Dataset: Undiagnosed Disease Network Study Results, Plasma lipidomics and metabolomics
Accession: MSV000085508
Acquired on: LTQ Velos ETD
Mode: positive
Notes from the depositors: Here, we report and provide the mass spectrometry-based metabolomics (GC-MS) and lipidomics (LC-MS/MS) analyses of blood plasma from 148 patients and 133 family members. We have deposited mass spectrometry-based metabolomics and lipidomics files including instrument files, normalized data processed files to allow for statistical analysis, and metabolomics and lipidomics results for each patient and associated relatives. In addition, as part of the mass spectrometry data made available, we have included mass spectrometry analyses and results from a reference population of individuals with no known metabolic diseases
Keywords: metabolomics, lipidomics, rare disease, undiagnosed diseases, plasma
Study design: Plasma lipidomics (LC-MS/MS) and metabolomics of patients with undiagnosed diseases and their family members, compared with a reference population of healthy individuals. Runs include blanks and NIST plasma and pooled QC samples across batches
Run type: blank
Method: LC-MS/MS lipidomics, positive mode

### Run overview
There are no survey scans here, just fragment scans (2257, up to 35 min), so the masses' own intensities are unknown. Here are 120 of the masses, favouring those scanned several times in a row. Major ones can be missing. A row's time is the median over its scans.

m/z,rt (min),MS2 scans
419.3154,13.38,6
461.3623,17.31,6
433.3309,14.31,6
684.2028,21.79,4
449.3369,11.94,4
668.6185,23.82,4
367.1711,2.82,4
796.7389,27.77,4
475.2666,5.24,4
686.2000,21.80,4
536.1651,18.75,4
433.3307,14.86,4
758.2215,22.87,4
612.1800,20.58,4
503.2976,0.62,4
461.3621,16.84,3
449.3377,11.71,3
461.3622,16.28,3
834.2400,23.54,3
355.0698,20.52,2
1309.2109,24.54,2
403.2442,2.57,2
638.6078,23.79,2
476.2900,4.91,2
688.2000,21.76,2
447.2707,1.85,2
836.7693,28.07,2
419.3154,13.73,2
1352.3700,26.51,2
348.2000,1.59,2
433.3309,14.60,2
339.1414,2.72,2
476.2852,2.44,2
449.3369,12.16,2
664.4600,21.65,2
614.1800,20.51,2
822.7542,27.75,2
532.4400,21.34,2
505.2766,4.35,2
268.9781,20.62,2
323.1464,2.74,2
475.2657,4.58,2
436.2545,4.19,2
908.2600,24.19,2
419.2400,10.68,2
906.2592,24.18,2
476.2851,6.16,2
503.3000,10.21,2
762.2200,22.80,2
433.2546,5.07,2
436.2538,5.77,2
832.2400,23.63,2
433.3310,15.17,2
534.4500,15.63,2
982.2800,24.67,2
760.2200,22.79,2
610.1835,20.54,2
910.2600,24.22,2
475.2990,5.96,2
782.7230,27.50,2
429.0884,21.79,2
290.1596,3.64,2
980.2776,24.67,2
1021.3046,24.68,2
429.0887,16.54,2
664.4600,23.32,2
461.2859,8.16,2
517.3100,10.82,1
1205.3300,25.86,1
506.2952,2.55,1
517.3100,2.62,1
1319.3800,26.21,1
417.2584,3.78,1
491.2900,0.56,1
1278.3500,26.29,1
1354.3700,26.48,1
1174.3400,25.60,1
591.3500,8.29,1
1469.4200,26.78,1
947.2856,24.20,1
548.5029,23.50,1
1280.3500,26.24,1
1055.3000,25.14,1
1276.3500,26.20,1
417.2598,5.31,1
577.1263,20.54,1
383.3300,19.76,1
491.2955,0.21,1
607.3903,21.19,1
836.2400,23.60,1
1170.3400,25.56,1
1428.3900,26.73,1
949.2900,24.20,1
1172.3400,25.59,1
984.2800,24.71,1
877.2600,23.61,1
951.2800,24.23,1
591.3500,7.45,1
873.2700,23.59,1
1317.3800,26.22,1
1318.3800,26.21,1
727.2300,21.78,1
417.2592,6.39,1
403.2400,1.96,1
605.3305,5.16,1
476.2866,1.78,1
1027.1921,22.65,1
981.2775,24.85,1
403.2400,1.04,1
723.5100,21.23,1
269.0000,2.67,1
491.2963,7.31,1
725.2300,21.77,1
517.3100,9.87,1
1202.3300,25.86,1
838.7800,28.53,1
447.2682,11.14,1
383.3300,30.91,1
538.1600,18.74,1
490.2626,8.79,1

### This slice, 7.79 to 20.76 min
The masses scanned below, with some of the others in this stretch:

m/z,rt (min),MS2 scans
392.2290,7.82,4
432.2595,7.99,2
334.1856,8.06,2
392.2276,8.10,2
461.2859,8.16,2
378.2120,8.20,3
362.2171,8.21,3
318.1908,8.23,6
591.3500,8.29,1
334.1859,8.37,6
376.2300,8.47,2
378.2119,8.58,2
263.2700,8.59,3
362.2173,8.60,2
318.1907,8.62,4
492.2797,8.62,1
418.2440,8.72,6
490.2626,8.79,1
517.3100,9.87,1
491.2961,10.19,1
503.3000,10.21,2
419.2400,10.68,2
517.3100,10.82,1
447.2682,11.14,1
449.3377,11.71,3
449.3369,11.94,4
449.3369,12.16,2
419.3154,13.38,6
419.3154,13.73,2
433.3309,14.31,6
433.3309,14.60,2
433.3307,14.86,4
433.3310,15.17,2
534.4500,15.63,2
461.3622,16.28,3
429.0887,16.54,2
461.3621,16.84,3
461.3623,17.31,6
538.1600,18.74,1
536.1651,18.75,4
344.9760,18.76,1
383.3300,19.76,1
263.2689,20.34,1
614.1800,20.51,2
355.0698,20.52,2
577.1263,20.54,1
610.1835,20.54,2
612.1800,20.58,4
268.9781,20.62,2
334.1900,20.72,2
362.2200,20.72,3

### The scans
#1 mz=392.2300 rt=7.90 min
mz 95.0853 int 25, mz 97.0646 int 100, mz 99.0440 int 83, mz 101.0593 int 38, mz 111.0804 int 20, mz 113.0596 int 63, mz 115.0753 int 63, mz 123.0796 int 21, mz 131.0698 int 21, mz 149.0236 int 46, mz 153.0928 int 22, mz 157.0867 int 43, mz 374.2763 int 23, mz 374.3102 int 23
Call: Fragments with one fitting formula: 131.0698 C6H11O3+, 115.0753 C6H11O2+, 113.0596 C6H9O2+, 111.0804 C7H11O+, 101.0593 C5H9O2+, 99.0440 C5H7O2+, 97.0646 C6H9O+, 95.0853 C7H11+.

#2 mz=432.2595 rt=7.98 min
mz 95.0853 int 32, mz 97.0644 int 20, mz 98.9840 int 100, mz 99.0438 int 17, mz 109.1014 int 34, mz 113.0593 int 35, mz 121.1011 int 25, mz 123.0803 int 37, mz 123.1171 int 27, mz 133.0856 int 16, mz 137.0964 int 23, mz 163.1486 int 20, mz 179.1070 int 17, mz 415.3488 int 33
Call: Fragments with one fitting formula: 137.0964 C9H13O+, 133.0856 C6H13O3+, 123.1171 C9H15+, 123.0803 C8H11O+, 121.1011 C9H13+, 113.0593 C6H9O2+, 109.1014 C8H13+, 99.0438 C5H7O2+, 97.0644 C6H9O+, 95.0853 C7H11+. Possible markers: 133.0856 (polyethylene glycol unit).

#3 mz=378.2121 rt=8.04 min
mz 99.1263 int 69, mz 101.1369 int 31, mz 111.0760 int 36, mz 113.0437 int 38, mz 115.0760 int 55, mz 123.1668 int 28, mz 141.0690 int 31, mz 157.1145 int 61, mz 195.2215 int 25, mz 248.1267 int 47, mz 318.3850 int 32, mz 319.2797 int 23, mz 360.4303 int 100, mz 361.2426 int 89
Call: Tentative composition C17H32NO8+. This scan alone may not settle the call.

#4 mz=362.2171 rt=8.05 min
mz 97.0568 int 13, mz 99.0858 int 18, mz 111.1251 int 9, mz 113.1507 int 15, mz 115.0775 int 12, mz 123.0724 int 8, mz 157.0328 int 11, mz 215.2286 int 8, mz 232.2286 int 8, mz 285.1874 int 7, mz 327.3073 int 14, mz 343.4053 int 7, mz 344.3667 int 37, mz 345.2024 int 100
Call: The ion is C17H32NO7+. This scan alone may not settle the call. Much of the strong signal is not assigned to this ion.

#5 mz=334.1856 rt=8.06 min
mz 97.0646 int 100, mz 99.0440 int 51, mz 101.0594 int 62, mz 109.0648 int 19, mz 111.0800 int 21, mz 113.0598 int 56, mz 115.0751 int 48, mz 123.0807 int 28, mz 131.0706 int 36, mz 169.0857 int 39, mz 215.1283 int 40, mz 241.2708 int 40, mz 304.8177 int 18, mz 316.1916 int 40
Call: C15H28NO7+; most likely C15H24O7 as [M+NH4]+. No structure assigned. This scan alone may not settle the call. Estimated probability 0.75.
Peak assignments:
  215.1283 = C11H19O4+ (loss of C4H9NO3)
  169.0857 = C9H13O3+ (loss of C6H15NO4)
  131.0706 = C6H11O3+
  123.0807 = C8H11O+
  115.0751 = C6H11O2+
  113.0598 = C6H9O2+
  111.0800 = C7H11O+
  109.0648 = C7H9O+
  101.0594 = C5H9O2+
  99.0440 = C5H7O2+
  97.0646 = C6H9O+

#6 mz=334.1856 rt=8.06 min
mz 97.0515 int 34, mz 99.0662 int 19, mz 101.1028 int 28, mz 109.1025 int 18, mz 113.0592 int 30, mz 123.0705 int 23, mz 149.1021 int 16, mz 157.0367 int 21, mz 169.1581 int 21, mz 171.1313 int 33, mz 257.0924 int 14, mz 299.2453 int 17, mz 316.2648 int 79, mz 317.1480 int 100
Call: The ion is C15H28NO7+. This scan alone may not settle the call.

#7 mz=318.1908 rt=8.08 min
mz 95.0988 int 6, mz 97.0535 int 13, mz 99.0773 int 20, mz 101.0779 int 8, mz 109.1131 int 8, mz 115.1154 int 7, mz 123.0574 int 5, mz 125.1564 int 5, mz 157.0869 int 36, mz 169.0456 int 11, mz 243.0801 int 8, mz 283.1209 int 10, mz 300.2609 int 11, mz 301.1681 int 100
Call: The ion is C15H28NO6+. This scan alone may not settle the call.

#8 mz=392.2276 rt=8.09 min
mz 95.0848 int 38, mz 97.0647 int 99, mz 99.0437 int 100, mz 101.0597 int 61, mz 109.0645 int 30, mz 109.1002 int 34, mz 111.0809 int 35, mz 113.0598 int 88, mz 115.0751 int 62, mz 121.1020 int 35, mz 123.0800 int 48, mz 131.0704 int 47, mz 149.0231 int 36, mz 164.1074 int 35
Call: Tentative composition C18H34NO8+. Estimated probability 0.64.
Peak assignments:
  164.1074 = C10H14NO+
  149.0231 = C8H5O3+
  131.0704 = C6H11O3+
  123.0800 = C8H11O+
  121.1020 = C9H13+
  115.0751 = C6H11O2+
  113.0598 = C6H9O2+
  111.0809 = C7H11O+
  109.1002 = C8H13+
  109.0645 = C7H9O+
  101.0597 = C5H9O2+
  99.0437 = C5H7O2+
  97.0647 = C6H9O+
  95.0848 = C7H11+

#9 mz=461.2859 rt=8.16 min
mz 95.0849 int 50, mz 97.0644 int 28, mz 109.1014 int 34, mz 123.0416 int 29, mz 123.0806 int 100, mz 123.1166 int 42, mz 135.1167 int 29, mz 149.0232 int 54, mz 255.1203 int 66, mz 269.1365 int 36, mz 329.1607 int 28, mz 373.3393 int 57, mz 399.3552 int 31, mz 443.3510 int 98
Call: Fragments with one fitting formula: 135.1167 C10H15+, 123.1166 C9H15+, 123.0806 C8H11O+, 109.1014 C8H13+, 97.0644 C6H9O+.

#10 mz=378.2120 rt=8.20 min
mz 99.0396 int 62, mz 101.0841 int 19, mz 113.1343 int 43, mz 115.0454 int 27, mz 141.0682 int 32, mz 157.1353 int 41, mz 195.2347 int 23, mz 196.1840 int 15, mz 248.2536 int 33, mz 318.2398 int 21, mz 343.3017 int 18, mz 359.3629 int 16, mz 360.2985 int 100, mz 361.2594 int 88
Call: Tentative composition C17H32NO8+. This scan alone may not settle the call. Much of the strong signal is not assigned to this ion.

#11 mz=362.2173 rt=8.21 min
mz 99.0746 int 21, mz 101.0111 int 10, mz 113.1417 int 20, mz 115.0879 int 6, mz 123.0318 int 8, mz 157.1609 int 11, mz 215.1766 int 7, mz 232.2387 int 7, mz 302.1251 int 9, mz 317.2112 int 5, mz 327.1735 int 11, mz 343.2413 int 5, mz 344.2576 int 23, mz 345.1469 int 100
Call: The ion is C17H32NO7+. This scan alone may not settle the call.

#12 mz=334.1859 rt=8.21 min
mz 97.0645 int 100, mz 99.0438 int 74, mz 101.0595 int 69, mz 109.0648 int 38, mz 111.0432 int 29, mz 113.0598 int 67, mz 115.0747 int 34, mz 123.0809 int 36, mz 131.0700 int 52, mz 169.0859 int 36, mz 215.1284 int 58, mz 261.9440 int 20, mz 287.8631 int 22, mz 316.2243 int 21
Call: Tentative composition C15H28NO7+. This spectrum alone may not be enough to confirm it. Estimated probability 0.82.
Peak assignments:
  215.1284 = C11H19O4+ (loss of C4H9NO3)
  169.0859 = C9H13O3+ (loss of C6H15NO4)
  131.0700 = C6H11O3+
  123.0809 = C8H11O+
  115.0747 = C6H11O2+
  113.0598 = C6H9O2+
  111.0432 = C6H7O2+
  109.0648 = C7H9O+
  101.0595 = C5H9O2+
  99.0438 = C5H7O2+
  97.0645 = C6H9O+

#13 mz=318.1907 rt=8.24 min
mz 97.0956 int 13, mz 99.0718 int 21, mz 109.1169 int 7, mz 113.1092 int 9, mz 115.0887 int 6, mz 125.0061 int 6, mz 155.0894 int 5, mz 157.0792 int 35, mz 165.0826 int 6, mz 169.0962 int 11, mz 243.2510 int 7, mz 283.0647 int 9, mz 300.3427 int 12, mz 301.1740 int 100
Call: The ion is C15H28NO6+. This scan alone may not settle the call. Much of the strong signal is not assigned to this ion.

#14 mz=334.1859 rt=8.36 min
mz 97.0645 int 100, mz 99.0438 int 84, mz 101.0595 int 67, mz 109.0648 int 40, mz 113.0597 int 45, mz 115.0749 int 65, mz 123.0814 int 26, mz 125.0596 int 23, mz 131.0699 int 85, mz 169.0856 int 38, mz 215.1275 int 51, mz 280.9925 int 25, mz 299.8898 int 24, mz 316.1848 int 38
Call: Tentative composition C15H28NO7+. This spectrum alone may not be enough to confirm it. Estimated probability 0.82.
Peak assignments:
  215.1275 = C11H19O4+ (loss of C4H9NO3)
  169.0856 = C9H13O3+ (loss of C6H15NO4)
  131.0699 = C6H11O3+
  125.0596 = C7H9O2+
  115.0749 = C6H11O2+
  113.0597 = C6H9O2+
  109.0648 = C7H9O+
  101.0595 = C5H9O2+
  99.0438 = C5H7O2+
  97.0645 = C6H9O+

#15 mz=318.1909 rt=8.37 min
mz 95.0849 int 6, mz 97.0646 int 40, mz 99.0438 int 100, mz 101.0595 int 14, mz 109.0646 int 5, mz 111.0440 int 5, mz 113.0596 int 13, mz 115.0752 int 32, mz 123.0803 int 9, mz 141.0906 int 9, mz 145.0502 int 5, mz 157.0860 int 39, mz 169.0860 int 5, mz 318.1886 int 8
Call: C15H28NO6+; most likely C15H24O6 as [M+NH4]+. No structure assigned. Estimated probability 0.87.
Ranked candidates for C15H24O6 [M+NH4]+:
  CC=COC1C(C2COC(C)(C)O2)OC2OC(C)(C)OC21, p=11%
  something else, p=89%
Peak assignments:
  318.1886 = precursor
  169.0860 = C9H13O3+ (loss of C6H15NO3)
  157.0860 = C8H13O3+ (loss of C7H15NO3)
  145.0502 = C6H9O4+ (loss of C9H19NO2)
  141.0906 = C8H13O2+ (loss of C7H15NO4)
  123.0803 = C8H11O+ (loss of C7H17NO5)
  115.0752 = C6H11O2+
  113.0596 = C6H9O2+
  111.0440 = C6H7O2+
  109.0646 = C7H9O+
  101.0595 = C5H9O2+
  99.0438 = C5H7O2+
  97.0646 = C6H9O+
  95.0849 = C7H11+

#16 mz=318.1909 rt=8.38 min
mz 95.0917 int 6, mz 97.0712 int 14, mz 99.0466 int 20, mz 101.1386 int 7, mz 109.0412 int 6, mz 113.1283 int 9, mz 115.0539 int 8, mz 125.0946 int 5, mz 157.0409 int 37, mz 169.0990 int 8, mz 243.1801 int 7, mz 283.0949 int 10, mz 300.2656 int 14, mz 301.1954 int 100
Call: The ion is C15H28NO6+. This scan alone may not settle the call. Much of the strong signal is not assigned to this ion.

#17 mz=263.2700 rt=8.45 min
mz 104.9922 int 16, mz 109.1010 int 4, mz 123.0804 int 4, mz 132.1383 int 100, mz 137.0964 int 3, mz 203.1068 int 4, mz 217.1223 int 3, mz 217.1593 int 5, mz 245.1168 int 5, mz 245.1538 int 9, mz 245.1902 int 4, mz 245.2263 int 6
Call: Tentative composition C14H35N2O2+. Estimated probability 0.74.
Peak assignments:
  132.1383 = C7H18NO+ (loss of C7H17NO)

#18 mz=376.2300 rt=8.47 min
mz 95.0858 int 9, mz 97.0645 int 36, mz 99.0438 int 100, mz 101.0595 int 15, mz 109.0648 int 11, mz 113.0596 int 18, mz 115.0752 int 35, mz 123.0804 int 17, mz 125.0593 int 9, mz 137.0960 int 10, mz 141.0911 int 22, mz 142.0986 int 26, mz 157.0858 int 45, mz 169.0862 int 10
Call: Tentative formulas, best first: C16H35NNaO7+ 0.72. Top candidate: [M+Na]+ of C16H35NO7. Assuming C16H35NNaO7+: fragment formulas: 169.0862 C9H13O3+, 157.0858 C8H13O3+, 141.0911 C8H13O2+, 137.0960 C9H13O+, 125.0593 C7H9O2+, 123.0804 C8H11O+, 115.0752 C6H11O2+, 113.0596 C6H9O2+, 109.0648 C7H9O+, 101.0595 C5H9O2+, 99.0438 C5H7O2+, 97.0645 C6H9O+, 95.0858 C7H11+.

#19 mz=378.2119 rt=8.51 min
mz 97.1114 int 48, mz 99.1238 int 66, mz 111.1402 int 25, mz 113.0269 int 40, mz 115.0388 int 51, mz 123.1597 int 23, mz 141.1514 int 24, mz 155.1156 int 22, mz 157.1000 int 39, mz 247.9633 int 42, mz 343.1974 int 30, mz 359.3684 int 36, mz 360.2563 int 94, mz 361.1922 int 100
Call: Fragments with one fitting formula: 115.0388 C5H7O3+.

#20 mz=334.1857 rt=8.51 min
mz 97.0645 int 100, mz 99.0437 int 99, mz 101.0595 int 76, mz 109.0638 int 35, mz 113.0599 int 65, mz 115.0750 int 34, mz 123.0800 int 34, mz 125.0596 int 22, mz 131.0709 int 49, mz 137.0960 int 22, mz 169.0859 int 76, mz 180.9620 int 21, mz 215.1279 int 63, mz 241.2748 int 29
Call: Tentative composition C15H28NO7+. This spectrum alone may not be enough to confirm it. Estimated probability 0.82.
Peak assignments:
  215.1279 = C11H19O4+ (loss of C4H9NO3)
  169.0859 = C9H13O3+ (loss of C6H15NO4)
  137.0960 = C9H13O+ (loss of C6H15NO6)
  131.0709 = C6H11O3+
  125.0596 = C7H9O2+
  123.0800 = C8H11O+
  115.0750 = C6H11O2+
  113.0599 = C6H9O2+
  109.0638 = C7H9O+
  101.0595 = C5H9O2+
  99.0437 = C5H7O2+
  97.0645 = C6H9O+

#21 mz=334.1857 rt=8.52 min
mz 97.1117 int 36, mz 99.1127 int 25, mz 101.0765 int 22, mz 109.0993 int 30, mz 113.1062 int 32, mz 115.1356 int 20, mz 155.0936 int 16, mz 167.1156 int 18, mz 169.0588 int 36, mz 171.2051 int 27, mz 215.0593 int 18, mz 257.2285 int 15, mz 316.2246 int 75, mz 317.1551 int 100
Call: The ion is C15H28NO7+. This scan alone may not settle the call.

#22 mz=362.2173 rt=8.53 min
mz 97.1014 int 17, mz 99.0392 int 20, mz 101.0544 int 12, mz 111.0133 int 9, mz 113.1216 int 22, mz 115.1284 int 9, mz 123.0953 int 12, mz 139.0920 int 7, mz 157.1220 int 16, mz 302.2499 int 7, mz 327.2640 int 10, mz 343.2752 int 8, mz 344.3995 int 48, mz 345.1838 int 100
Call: The ion is C17H32NO7+. This scan alone may not settle the call.

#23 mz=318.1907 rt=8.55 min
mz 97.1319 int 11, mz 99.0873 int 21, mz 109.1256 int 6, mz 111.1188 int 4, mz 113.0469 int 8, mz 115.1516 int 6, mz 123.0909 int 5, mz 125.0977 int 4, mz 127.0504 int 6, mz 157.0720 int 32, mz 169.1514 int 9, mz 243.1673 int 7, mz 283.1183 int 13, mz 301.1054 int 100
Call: The ion is C15H28NO6+. This scan alone may not settle the call. Much of the strong signal is not assigned to this ion.

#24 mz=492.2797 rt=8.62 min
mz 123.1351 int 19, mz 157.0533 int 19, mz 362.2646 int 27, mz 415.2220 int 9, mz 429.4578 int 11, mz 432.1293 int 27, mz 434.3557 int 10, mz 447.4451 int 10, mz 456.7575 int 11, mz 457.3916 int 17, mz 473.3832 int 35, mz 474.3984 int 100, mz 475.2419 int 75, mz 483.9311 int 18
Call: The ion is C23H42NO10+. This scan alone may not settle the call.

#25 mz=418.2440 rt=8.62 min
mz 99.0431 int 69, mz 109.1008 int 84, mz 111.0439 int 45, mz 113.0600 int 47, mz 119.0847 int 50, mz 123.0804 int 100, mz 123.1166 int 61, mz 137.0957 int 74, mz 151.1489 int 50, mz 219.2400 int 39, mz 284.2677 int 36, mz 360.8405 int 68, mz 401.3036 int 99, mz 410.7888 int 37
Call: Tentative composition C20H36NO8+. This scan alone may not settle the call. Estimated probability 0.69.
Peak assignments:
  151.1489 = C11H19+
  137.0957 = C9H13O+
  123.1166 = C9H15+
  123.0804 = C8H11O+
  119.0847 = C9H11+
  113.0600 = C6H9O2+
  111.0439 = C6H7O2+
  109.1008 = C8H13+
  99.0431 = C5H7O2+

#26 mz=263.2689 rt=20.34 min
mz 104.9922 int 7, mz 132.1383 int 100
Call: Tentative composition C14H35N2O2+. Estimated probability 0.74.
Peak assignments:
  132.1383 = C7H18NO+ (loss of C7H17NO)

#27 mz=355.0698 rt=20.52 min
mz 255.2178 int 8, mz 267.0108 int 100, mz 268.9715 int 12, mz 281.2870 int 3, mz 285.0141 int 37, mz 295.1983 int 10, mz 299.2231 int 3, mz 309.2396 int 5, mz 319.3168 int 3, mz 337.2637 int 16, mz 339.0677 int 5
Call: Likely siloxane background ion. This scan alone may not settle the call. Estimated probability 0.93.

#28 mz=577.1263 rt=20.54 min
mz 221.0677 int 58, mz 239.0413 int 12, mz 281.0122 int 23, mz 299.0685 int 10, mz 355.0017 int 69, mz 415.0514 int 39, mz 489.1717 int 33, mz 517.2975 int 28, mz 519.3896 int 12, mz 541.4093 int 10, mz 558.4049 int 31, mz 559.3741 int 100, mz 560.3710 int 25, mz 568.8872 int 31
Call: Likely siloxane background ion. This scan alone may not settle the call. Estimated probability 0.93.

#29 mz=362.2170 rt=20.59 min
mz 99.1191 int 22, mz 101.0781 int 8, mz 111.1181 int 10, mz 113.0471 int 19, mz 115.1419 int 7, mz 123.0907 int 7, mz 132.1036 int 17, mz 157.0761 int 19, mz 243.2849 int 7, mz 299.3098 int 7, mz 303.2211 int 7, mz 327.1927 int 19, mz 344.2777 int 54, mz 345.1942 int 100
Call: The ion is C17H32NO7+. This scan alone may not settle the call.

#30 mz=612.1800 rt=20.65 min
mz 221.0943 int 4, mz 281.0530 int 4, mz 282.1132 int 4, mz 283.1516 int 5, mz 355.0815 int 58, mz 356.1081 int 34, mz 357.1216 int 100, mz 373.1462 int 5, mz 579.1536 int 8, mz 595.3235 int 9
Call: Likely siloxane background ion. This scan alone may not settle the call. Estimated probability 0.92.

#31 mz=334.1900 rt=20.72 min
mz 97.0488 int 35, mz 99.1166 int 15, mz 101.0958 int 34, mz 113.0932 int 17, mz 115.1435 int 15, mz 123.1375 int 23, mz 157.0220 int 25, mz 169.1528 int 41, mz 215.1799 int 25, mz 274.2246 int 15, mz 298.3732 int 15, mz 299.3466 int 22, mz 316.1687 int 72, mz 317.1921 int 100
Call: Fragments with one fitting formula: 101.0958 C6H13O+, 99.1166 C7H15+.

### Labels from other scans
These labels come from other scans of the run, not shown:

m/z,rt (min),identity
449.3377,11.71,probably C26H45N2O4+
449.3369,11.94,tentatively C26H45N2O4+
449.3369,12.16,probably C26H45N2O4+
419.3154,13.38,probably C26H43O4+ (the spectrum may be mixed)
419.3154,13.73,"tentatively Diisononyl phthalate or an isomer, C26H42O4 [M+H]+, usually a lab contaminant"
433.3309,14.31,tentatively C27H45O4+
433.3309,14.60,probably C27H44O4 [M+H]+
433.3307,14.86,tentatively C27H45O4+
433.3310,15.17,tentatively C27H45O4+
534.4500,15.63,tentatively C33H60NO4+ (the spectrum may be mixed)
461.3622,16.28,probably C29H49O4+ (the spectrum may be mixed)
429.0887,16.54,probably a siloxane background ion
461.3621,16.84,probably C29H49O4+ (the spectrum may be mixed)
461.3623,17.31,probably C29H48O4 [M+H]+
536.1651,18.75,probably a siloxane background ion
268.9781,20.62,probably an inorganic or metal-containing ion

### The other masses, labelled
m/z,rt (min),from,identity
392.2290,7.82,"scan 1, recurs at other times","unknown (perhaps background, or a peak's tail)"
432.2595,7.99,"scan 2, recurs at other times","unknown (perhaps background, or a peak's tail)"
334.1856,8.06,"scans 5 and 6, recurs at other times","probably C15H24O7 [M+NH4]+ (perhaps background, or a peak's tail)"
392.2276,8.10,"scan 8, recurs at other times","tentatively C18H34NO8+ (perhaps background, or a peak's tail)"
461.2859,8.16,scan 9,unknown
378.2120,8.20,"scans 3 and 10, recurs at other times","tentatively C17H32NO8+ (perhaps background, or a peak's tail)"
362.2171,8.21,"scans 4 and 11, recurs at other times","probably C17H32NO7+ (the spectrum may be mixed) (perhaps background, or a peak's tail)"
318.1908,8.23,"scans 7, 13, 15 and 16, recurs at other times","probably C15H24O6 [M+NH4]+ (perhaps background, or a peak's tail)"
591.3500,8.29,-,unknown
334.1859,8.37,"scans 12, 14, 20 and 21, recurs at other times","tentatively C15H28NO7+ (perhaps background, or a peak's tail)"
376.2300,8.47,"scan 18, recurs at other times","unknown (perhaps background, or a peak's tail)"
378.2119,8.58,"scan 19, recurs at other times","unknown (perhaps background, or a peak's tail)"
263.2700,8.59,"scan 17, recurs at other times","tentatively C14H35N2O2+ (perhaps background, or a peak's tail)"
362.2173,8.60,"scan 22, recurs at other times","probably C17H32NO7+ (perhaps background, or a peak's tail)"
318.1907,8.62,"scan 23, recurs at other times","probably C15H28NO6+ (the spectrum may be mixed) (perhaps background, or a peak's tail)"
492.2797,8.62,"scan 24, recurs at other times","probably C23H42NO10+ (perhaps background, or a peak's tail)"
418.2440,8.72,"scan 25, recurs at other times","tentatively C20H36NO8+ (perhaps background, or a peak's tail)"
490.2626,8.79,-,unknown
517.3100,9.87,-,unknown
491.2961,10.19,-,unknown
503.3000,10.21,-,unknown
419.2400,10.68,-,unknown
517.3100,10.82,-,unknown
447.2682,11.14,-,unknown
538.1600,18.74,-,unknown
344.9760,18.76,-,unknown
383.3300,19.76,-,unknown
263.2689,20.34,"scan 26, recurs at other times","tentatively C14H35N2O2+ (perhaps background, or a peak's tail)"
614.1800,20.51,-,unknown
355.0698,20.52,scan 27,probably a siloxane background ion
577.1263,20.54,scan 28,probably a siloxane background ion
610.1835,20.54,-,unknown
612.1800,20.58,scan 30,probably a siloxane background ion
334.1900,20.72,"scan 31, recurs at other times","unknown (perhaps background, or a peak's tail)"
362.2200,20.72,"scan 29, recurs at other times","probably C17H32NO7+ (perhaps background, or a peak's tail)"